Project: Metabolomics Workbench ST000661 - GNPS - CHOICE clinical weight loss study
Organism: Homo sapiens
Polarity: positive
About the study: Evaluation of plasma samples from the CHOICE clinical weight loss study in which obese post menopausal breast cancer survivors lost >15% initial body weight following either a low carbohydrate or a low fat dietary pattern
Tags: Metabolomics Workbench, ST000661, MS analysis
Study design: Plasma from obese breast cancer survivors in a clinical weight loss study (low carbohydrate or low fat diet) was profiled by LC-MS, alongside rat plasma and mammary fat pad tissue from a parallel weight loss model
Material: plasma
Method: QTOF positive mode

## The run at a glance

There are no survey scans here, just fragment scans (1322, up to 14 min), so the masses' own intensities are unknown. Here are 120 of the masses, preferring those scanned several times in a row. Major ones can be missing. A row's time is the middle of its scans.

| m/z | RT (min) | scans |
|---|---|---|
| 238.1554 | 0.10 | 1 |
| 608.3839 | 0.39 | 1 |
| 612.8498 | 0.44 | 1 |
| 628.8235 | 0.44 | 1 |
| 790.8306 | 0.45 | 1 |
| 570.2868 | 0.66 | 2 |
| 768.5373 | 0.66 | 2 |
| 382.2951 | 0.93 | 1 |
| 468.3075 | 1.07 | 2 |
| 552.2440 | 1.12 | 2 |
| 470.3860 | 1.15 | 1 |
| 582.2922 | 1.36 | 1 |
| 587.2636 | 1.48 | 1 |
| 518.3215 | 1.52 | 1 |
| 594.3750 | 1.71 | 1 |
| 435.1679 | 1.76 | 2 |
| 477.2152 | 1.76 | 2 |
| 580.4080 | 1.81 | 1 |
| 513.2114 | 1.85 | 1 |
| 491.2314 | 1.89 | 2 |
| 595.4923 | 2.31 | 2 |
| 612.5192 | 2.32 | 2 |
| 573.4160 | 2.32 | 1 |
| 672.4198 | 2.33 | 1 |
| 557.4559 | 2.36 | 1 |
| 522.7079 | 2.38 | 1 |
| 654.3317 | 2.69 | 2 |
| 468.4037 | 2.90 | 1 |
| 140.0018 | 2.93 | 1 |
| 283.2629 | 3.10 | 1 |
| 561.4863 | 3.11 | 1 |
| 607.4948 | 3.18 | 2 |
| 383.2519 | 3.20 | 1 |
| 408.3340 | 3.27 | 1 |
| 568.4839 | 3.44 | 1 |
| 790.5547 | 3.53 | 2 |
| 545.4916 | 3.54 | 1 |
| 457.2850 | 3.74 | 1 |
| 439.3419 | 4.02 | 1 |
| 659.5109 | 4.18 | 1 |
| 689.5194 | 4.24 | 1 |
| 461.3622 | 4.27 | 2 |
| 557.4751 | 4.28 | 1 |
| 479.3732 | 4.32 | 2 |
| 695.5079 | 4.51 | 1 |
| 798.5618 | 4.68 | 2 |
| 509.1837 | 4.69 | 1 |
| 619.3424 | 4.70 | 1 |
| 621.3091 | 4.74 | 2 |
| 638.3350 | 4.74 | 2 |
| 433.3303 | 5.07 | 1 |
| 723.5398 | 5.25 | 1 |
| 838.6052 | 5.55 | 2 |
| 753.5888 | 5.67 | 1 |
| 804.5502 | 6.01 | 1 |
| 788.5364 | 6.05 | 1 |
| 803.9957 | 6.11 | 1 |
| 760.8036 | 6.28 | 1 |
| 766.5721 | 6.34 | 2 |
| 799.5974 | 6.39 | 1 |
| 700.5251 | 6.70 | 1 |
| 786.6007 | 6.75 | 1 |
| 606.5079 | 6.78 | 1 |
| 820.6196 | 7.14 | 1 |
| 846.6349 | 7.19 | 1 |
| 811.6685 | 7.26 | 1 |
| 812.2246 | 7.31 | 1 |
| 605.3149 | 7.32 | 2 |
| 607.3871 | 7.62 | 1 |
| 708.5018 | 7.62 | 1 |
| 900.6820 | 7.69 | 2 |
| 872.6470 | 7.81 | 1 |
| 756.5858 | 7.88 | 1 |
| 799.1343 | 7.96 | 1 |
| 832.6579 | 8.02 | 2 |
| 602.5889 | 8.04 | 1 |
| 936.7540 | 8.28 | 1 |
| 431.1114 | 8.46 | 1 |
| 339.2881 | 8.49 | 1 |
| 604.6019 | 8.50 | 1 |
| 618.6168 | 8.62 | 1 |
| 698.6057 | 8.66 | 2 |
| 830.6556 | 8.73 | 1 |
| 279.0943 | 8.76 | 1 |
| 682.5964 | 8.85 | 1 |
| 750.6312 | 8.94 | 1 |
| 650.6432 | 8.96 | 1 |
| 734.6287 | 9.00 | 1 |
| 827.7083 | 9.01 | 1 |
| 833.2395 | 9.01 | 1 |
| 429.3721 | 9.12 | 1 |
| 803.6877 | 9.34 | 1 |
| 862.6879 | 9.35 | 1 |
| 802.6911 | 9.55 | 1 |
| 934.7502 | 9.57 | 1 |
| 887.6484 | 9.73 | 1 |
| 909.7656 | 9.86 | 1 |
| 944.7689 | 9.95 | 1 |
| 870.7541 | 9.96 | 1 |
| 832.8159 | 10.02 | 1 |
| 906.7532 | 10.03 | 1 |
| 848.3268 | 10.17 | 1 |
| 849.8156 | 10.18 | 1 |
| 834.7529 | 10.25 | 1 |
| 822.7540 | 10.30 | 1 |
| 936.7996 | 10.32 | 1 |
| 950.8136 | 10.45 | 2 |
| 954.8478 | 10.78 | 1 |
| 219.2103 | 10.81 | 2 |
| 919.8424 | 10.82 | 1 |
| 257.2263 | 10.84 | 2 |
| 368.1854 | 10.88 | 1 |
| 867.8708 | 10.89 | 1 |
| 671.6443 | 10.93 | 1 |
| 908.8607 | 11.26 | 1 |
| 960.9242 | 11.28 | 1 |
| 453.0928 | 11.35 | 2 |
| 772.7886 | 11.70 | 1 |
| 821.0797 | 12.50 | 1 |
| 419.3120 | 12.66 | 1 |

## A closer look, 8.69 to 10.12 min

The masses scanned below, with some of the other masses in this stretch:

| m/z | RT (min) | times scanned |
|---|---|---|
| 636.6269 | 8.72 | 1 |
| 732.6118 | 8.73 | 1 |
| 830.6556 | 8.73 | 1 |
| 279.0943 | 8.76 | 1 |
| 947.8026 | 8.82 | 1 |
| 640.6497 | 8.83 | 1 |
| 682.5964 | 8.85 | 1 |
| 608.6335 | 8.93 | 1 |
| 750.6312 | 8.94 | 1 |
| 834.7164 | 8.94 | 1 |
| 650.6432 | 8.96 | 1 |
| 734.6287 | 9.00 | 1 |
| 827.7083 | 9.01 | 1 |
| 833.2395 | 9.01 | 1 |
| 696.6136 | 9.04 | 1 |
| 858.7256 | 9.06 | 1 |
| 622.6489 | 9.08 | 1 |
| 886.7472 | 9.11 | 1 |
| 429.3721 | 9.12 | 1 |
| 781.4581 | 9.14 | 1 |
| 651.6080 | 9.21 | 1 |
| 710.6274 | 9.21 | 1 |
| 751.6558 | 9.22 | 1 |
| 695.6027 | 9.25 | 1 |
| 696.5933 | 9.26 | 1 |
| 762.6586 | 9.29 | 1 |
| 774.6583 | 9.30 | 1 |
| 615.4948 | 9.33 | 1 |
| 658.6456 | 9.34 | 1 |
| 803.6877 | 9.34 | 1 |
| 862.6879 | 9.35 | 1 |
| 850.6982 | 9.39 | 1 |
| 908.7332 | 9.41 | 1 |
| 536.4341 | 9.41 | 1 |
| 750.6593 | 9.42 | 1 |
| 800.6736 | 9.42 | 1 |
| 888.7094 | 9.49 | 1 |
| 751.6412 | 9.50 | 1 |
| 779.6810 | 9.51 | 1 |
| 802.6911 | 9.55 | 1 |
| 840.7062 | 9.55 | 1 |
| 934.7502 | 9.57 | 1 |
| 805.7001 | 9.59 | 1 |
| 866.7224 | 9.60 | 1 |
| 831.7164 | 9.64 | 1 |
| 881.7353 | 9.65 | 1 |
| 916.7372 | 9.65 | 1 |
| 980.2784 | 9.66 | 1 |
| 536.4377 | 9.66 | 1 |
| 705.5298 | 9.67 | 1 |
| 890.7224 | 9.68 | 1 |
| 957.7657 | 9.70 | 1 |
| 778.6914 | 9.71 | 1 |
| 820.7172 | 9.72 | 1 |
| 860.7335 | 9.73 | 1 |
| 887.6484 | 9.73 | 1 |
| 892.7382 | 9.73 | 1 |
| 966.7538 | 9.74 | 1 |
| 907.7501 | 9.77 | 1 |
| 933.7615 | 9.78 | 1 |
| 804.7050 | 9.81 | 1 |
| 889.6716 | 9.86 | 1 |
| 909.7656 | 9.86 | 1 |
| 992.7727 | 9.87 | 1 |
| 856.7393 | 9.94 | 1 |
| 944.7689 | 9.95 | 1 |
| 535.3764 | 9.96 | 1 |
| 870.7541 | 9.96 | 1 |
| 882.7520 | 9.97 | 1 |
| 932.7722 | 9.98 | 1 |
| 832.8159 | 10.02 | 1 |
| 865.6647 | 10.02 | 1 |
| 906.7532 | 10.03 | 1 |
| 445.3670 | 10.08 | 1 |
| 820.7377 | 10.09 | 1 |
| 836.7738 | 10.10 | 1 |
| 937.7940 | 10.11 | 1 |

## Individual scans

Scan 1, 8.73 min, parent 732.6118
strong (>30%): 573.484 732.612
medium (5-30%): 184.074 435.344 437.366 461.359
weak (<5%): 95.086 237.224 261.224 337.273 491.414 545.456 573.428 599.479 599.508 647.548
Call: Tentative composition C45H82NO6+. This scan alone may not settle the call.

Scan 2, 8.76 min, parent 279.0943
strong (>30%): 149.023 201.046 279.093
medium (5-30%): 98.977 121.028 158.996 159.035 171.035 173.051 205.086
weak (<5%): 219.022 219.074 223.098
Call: Composition C18H16OP+; not identified further.

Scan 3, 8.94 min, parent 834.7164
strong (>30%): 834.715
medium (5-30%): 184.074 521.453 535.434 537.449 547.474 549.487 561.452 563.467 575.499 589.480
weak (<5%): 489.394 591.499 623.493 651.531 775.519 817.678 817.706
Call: Tentative composition C47H98N2O7P+. The selected precursor is its M+1 isotope peak.

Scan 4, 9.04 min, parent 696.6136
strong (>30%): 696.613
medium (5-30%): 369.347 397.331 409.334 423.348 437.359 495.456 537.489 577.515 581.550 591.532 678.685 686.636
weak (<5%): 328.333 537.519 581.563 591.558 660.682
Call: Tentative composition C42H82NO6+.

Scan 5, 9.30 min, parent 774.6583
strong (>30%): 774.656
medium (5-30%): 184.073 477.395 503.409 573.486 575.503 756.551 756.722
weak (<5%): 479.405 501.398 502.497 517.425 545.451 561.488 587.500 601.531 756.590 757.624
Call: Level 3: TG 45:4 | C48H84O6 | [M+NH4]+. Only the total of carbons and double bonds is known.
Peak assignments:
477.395 C30H53O4+
503.409 C32H55O4+
517.425 C33H57O4+
561.488 C36H65O4+
573.486 C37H65O4+
575.503 C37H67O4+
774.656 C48H88NO6+ (precursor)

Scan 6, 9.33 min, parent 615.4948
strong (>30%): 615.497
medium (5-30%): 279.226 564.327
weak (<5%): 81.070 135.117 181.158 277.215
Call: Low-mass fragments fit 135.117 C10H15+, 81.070 C6H9+. No confident formula. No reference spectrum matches.

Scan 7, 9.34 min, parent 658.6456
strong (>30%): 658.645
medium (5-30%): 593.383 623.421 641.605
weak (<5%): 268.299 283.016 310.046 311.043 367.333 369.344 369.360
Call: Composition C42H85NNaO2+; not identified further. This ion alone may not settle the call.

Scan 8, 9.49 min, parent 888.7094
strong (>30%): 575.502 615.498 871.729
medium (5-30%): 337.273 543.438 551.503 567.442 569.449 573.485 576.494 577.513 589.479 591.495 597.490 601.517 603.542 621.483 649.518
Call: Tentative composition C57H94NO6+.
Peak assignments:
337.273 C21H37O3+
551.503 C35H67O4+
567.442 C37H59O4+
575.502 C37H67O4+
576.494 C40H64O2+•
597.490 C39H65O4+
615.498 C39H67O5+
649.518 C43H69O4+

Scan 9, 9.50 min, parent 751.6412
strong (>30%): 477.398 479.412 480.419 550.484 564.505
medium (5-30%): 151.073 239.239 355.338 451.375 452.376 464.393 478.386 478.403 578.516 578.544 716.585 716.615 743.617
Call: Tentative composition C53H83O2+. This ion alone may not settle the call.

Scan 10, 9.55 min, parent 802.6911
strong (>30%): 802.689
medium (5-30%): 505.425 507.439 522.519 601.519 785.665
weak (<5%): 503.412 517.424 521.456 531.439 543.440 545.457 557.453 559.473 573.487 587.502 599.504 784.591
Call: Lipid: TG 47:4 (C50H88O6, [M+NH4]+).
Peak assignments:
503.412 C32H55O4+
505.425 C32H57O4+
507.439 C32H59O4+
517.424 C33H57O4+
521.456 C33H61O4+
522.519 C38H66+•
543.440 C35H59O4+
545.457 C35H61O4+
559.473 C36H63O4+
573.487 C37H65O4+
587.502 C38H67O4+
599.504 C39H67O4+
601.519 C39H69O4+
785.665 C50H89O6+ loss of NH3
802.689 C50H92NO6+ (precursor)

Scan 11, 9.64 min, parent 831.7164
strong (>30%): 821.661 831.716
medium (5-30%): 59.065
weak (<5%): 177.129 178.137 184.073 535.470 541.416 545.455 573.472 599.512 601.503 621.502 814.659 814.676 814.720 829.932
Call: Tentative composition C51H95N2O6+. This ion alone may not settle the call.

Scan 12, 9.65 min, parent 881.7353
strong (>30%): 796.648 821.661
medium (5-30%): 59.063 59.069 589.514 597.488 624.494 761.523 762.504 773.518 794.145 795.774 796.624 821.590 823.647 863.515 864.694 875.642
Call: Tentative composition C55H97N2O6+. This ion alone may not settle the call.

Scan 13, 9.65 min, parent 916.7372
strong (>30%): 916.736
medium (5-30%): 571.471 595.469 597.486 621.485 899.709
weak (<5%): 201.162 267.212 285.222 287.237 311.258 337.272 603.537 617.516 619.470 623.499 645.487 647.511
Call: [M+NH4]+ of TG 56:10, C59H94O6 (rule-based lipid annotation).
Peak assignments:
267.212 C20H27+
285.222 C20H29O+
287.237 C20H31O+
311.258 C19H35O3+
571.471 C37H63O4+
603.537 C39H71O4+
617.516 C39H69O5+
645.487 C43H65O4+
916.736 C59H98NO6+ (precursor)

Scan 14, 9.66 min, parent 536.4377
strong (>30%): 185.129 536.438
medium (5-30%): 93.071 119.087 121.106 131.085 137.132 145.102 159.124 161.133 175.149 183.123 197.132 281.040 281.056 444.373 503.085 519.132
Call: Low-mass fragments fit 161.133 C12H17+, 159.124 C6H15N4O+, 131.085 C10H11+. No confident formula. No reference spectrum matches.

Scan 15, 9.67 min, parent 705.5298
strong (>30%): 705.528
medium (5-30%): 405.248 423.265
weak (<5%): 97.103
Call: Tentative composition C42H73O8+. This scan alone may not settle the call.

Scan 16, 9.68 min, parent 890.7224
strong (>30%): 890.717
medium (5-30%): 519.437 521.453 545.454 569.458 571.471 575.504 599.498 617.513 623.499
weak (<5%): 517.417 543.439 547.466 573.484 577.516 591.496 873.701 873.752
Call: [M+NH4]+ of TG 54:9, C57H92O6 (rule-based lipid annotation).
Peak assignments:
569.458 C37H61O4+
571.471 C37H63O4+
575.504 C37H67O4+
617.513 C39H69O5+
873.701 C57H93O6+ loss of NH3
890.717 C57H96NO6+ (precursor)

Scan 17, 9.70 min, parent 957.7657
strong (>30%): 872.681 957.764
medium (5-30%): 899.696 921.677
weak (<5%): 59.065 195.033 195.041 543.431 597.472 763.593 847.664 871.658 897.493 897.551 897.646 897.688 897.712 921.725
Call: Tentative composition C61H101N2O6+. This ion alone may not settle the call.

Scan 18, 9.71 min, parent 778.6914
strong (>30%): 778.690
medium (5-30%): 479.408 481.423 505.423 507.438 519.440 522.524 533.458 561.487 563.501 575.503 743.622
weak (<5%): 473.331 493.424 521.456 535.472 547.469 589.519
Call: Composition C48H92NO6+; not identified further. Class: Glycerolipids.
Peak assignments:
479.408 C30H55O4+
493.424 C31H57O4+
519.440 C33H59O4+
521.456 C33H61O4+
522.524 C34H68NO2+
533.458 C34H61O4+
535.472 C34H63O4+
561.487 C36H65O4+
575.503 C37H67O4+
589.519 C38H69O4+
778.690 C48H92NO6+ (precursor)

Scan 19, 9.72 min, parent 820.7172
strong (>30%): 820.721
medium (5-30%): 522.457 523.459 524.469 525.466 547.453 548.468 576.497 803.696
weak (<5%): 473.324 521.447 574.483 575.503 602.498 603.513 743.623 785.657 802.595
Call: Neutral losses: NH3 to 803.696. No confident formula. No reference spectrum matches.

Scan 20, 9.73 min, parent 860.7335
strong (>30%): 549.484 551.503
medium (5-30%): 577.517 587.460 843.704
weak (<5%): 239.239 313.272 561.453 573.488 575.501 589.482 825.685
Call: Composition C53H98NO7+; not identified further. This scan alone may not settle the call.

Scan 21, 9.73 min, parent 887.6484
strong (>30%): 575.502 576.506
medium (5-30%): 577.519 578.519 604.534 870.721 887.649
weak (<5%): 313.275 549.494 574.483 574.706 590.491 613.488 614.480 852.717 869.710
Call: Tentative composition C55H92KO6+.
Peak assignments:
575.502 C37H67O4+
576.506 C39H69K+•
577.519 C37H69O4+
578.519 C39H71K+•
887.649 C55H92KO6+ (precursor)

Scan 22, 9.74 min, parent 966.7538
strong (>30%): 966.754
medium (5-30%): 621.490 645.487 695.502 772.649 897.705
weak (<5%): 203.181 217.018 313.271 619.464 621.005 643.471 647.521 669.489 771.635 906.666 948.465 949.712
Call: Composition C63H100NO6+; not identified further. Class: Glycerolipids.
Peak assignments:
621.490 C41H65O4+
643.471 C43H63O4+
645.487 C43H65O4+
647.521 C47H67O+
669.489 C45H65O4+
695.502 C47H67O4+
772.649 C48H86NO6+
897.705 C62H91NO3+•
966.754 C63H100NO6+ (precursor)

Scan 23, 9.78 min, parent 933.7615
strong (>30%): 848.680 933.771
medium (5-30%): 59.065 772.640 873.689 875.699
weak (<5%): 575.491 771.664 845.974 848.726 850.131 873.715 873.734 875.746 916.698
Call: Tentative composition C59H101N2O6+. This ion alone may not settle the call.
Peak assignments:
772.640 C52H84O4+•
848.680 C54H90NO6+ loss of C5H11N
873.689 C56H91NO6+•
873.734 C58H97O5+ loss of CH4N2O
875.699 C56H93NO6+•
875.746 C58H99O5+ loss of CH2N2O
933.771 C59H101N2O6+ (precursor)

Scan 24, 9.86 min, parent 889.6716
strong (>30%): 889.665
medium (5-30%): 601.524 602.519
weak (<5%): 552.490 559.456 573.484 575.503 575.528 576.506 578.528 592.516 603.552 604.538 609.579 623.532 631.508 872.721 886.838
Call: Tentative composition C55H94KO6+.
Peak assignments:
552.490 C38H64O2+•
575.503 C37H67O4+
575.528 C34H71O6+
576.506 C39H69K+•
601.524 C39H69O4+
602.519 C41H71K+•
604.538 C41H73K+•
889.665 C55H94KO6+ (precursor)

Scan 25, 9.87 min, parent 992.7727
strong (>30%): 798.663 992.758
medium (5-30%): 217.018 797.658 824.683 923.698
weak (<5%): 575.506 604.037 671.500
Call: Tentative composition C65H102NO6+.
Peak assignments:
797.658 C58H85O+
798.663 C50H88NO6+
824.683 C52H90NO6+

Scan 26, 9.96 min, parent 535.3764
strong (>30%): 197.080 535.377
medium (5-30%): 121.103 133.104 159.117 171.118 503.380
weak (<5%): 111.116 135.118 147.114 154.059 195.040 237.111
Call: Low-mass fragments fit 171.118 C13H15+, 159.117 C12H15+, 111.116 C8H15+. No confident formula. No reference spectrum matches.

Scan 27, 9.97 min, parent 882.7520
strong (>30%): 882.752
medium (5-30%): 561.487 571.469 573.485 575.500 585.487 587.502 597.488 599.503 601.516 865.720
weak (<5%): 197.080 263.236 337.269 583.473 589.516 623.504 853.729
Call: Composition C56H100NO6+; not identified further.

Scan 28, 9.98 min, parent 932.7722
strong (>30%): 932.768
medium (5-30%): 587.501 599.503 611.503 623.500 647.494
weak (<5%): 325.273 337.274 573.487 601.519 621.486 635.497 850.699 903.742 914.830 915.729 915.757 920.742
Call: Composition C60H102NO6+; not identified further. Class: Glycerolipids.
Peak assignments:
325.273 C20H37O3+
337.274 C21H37O3+
573.487 C37H65O4+
599.503 C39H67O4+
601.519 C39H69O4+
611.503 C40H67O4+
621.486 C41H65O4+
647.494 C42H65NO4+•
903.742 C59H99O6+ loss of CH3N
932.768 C60H102NO6+ (precursor)

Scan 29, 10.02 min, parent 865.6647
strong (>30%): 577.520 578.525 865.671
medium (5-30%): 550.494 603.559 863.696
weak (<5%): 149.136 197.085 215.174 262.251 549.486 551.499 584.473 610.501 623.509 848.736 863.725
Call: Tentative composition C53H94KO6+. This ion alone may not settle the call.

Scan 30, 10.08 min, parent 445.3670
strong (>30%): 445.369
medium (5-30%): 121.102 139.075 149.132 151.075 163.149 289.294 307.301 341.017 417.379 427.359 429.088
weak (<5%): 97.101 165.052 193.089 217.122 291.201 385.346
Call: Tentative composition C29H49O3+.

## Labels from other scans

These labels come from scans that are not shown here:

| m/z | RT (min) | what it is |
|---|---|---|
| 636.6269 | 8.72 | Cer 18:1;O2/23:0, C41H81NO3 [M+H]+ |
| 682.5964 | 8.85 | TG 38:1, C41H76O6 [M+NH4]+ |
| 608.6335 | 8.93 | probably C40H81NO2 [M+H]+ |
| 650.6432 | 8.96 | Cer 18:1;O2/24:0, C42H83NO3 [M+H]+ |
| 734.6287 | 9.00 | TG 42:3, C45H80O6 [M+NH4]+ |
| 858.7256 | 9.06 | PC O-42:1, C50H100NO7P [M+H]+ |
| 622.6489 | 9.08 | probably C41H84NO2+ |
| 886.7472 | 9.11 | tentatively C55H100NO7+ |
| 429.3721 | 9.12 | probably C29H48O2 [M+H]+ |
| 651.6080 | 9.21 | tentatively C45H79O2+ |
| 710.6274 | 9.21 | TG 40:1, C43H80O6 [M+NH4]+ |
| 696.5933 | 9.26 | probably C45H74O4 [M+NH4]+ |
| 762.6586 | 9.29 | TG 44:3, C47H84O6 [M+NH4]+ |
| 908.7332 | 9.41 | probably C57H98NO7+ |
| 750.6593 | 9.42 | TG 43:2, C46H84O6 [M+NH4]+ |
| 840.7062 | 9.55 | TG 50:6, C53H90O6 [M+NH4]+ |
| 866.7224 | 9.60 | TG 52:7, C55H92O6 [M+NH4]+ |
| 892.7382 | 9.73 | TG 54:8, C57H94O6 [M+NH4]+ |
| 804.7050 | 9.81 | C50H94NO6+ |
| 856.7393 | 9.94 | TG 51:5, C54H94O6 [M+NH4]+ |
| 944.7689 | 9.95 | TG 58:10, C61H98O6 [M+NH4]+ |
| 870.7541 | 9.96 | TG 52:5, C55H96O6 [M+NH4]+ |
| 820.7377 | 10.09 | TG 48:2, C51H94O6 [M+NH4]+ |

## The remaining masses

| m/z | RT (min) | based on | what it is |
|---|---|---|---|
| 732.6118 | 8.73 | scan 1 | tentatively C45H82NO6+ |
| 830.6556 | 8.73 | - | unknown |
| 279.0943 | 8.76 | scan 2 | probably C18H16OP+ |
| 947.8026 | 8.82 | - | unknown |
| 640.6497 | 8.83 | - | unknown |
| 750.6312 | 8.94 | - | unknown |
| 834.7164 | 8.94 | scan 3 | perhaps an isotope peak of C47H98N2O7P+ |
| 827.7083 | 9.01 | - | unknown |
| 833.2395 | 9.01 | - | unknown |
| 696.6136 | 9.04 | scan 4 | tentatively C42H82NO6+ |
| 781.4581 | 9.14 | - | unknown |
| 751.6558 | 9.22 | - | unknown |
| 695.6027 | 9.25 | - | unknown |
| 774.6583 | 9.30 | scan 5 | TG 45:4, C48H84O6 [M+NH4]+ |
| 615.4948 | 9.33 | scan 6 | unknown |
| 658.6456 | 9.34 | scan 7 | probably C42H85NNaO2+ |
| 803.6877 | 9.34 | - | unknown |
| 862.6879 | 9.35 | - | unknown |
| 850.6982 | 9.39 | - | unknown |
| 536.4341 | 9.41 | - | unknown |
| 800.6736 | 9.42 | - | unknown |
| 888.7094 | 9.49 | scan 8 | tentatively C57H94NO6+ |
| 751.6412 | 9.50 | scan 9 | tentatively C53H83O2+ |
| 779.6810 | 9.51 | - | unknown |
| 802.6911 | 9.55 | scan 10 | TG 47:4, C50H88O6 [M+NH4]+ |
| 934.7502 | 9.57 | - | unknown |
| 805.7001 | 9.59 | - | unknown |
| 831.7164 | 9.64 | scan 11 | tentatively C51H95N2O6+ |
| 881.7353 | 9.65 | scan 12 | tentatively C55H97N2O6+ |
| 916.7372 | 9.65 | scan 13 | TG 56:10, C59H94O6 [M+NH4]+ |
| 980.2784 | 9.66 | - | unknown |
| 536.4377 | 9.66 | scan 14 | unknown |
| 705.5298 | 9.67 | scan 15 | tentatively C42H73O8+ |
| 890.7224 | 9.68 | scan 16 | TG 54:9, C57H92O6 [M+NH4]+ |
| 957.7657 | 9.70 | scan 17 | tentatively C61H101N2O6+ |
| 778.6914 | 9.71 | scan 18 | C48H92NO6+ |
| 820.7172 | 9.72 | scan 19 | unknown |
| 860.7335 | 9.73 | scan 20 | probably C53H98NO7+ |
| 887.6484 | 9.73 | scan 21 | tentatively C55H92KO6+ |
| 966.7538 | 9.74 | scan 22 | C63H100NO6+ |
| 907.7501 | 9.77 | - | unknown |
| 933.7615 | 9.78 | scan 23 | tentatively C59H101N2O6+ |
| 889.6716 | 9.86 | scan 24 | tentatively C55H94KO6+ |
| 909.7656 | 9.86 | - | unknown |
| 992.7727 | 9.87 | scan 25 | tentatively C65H102NO6+ |
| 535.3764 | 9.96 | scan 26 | unknown |
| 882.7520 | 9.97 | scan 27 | probably C56H100NO6+ |
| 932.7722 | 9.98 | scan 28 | C60H102NO6+ |
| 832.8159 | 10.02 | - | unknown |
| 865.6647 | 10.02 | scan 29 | tentatively C53H94KO6+ |
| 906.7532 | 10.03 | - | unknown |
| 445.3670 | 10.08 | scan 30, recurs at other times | tentatively C29H49O3+ (perhaps background, or a peak's tail) |
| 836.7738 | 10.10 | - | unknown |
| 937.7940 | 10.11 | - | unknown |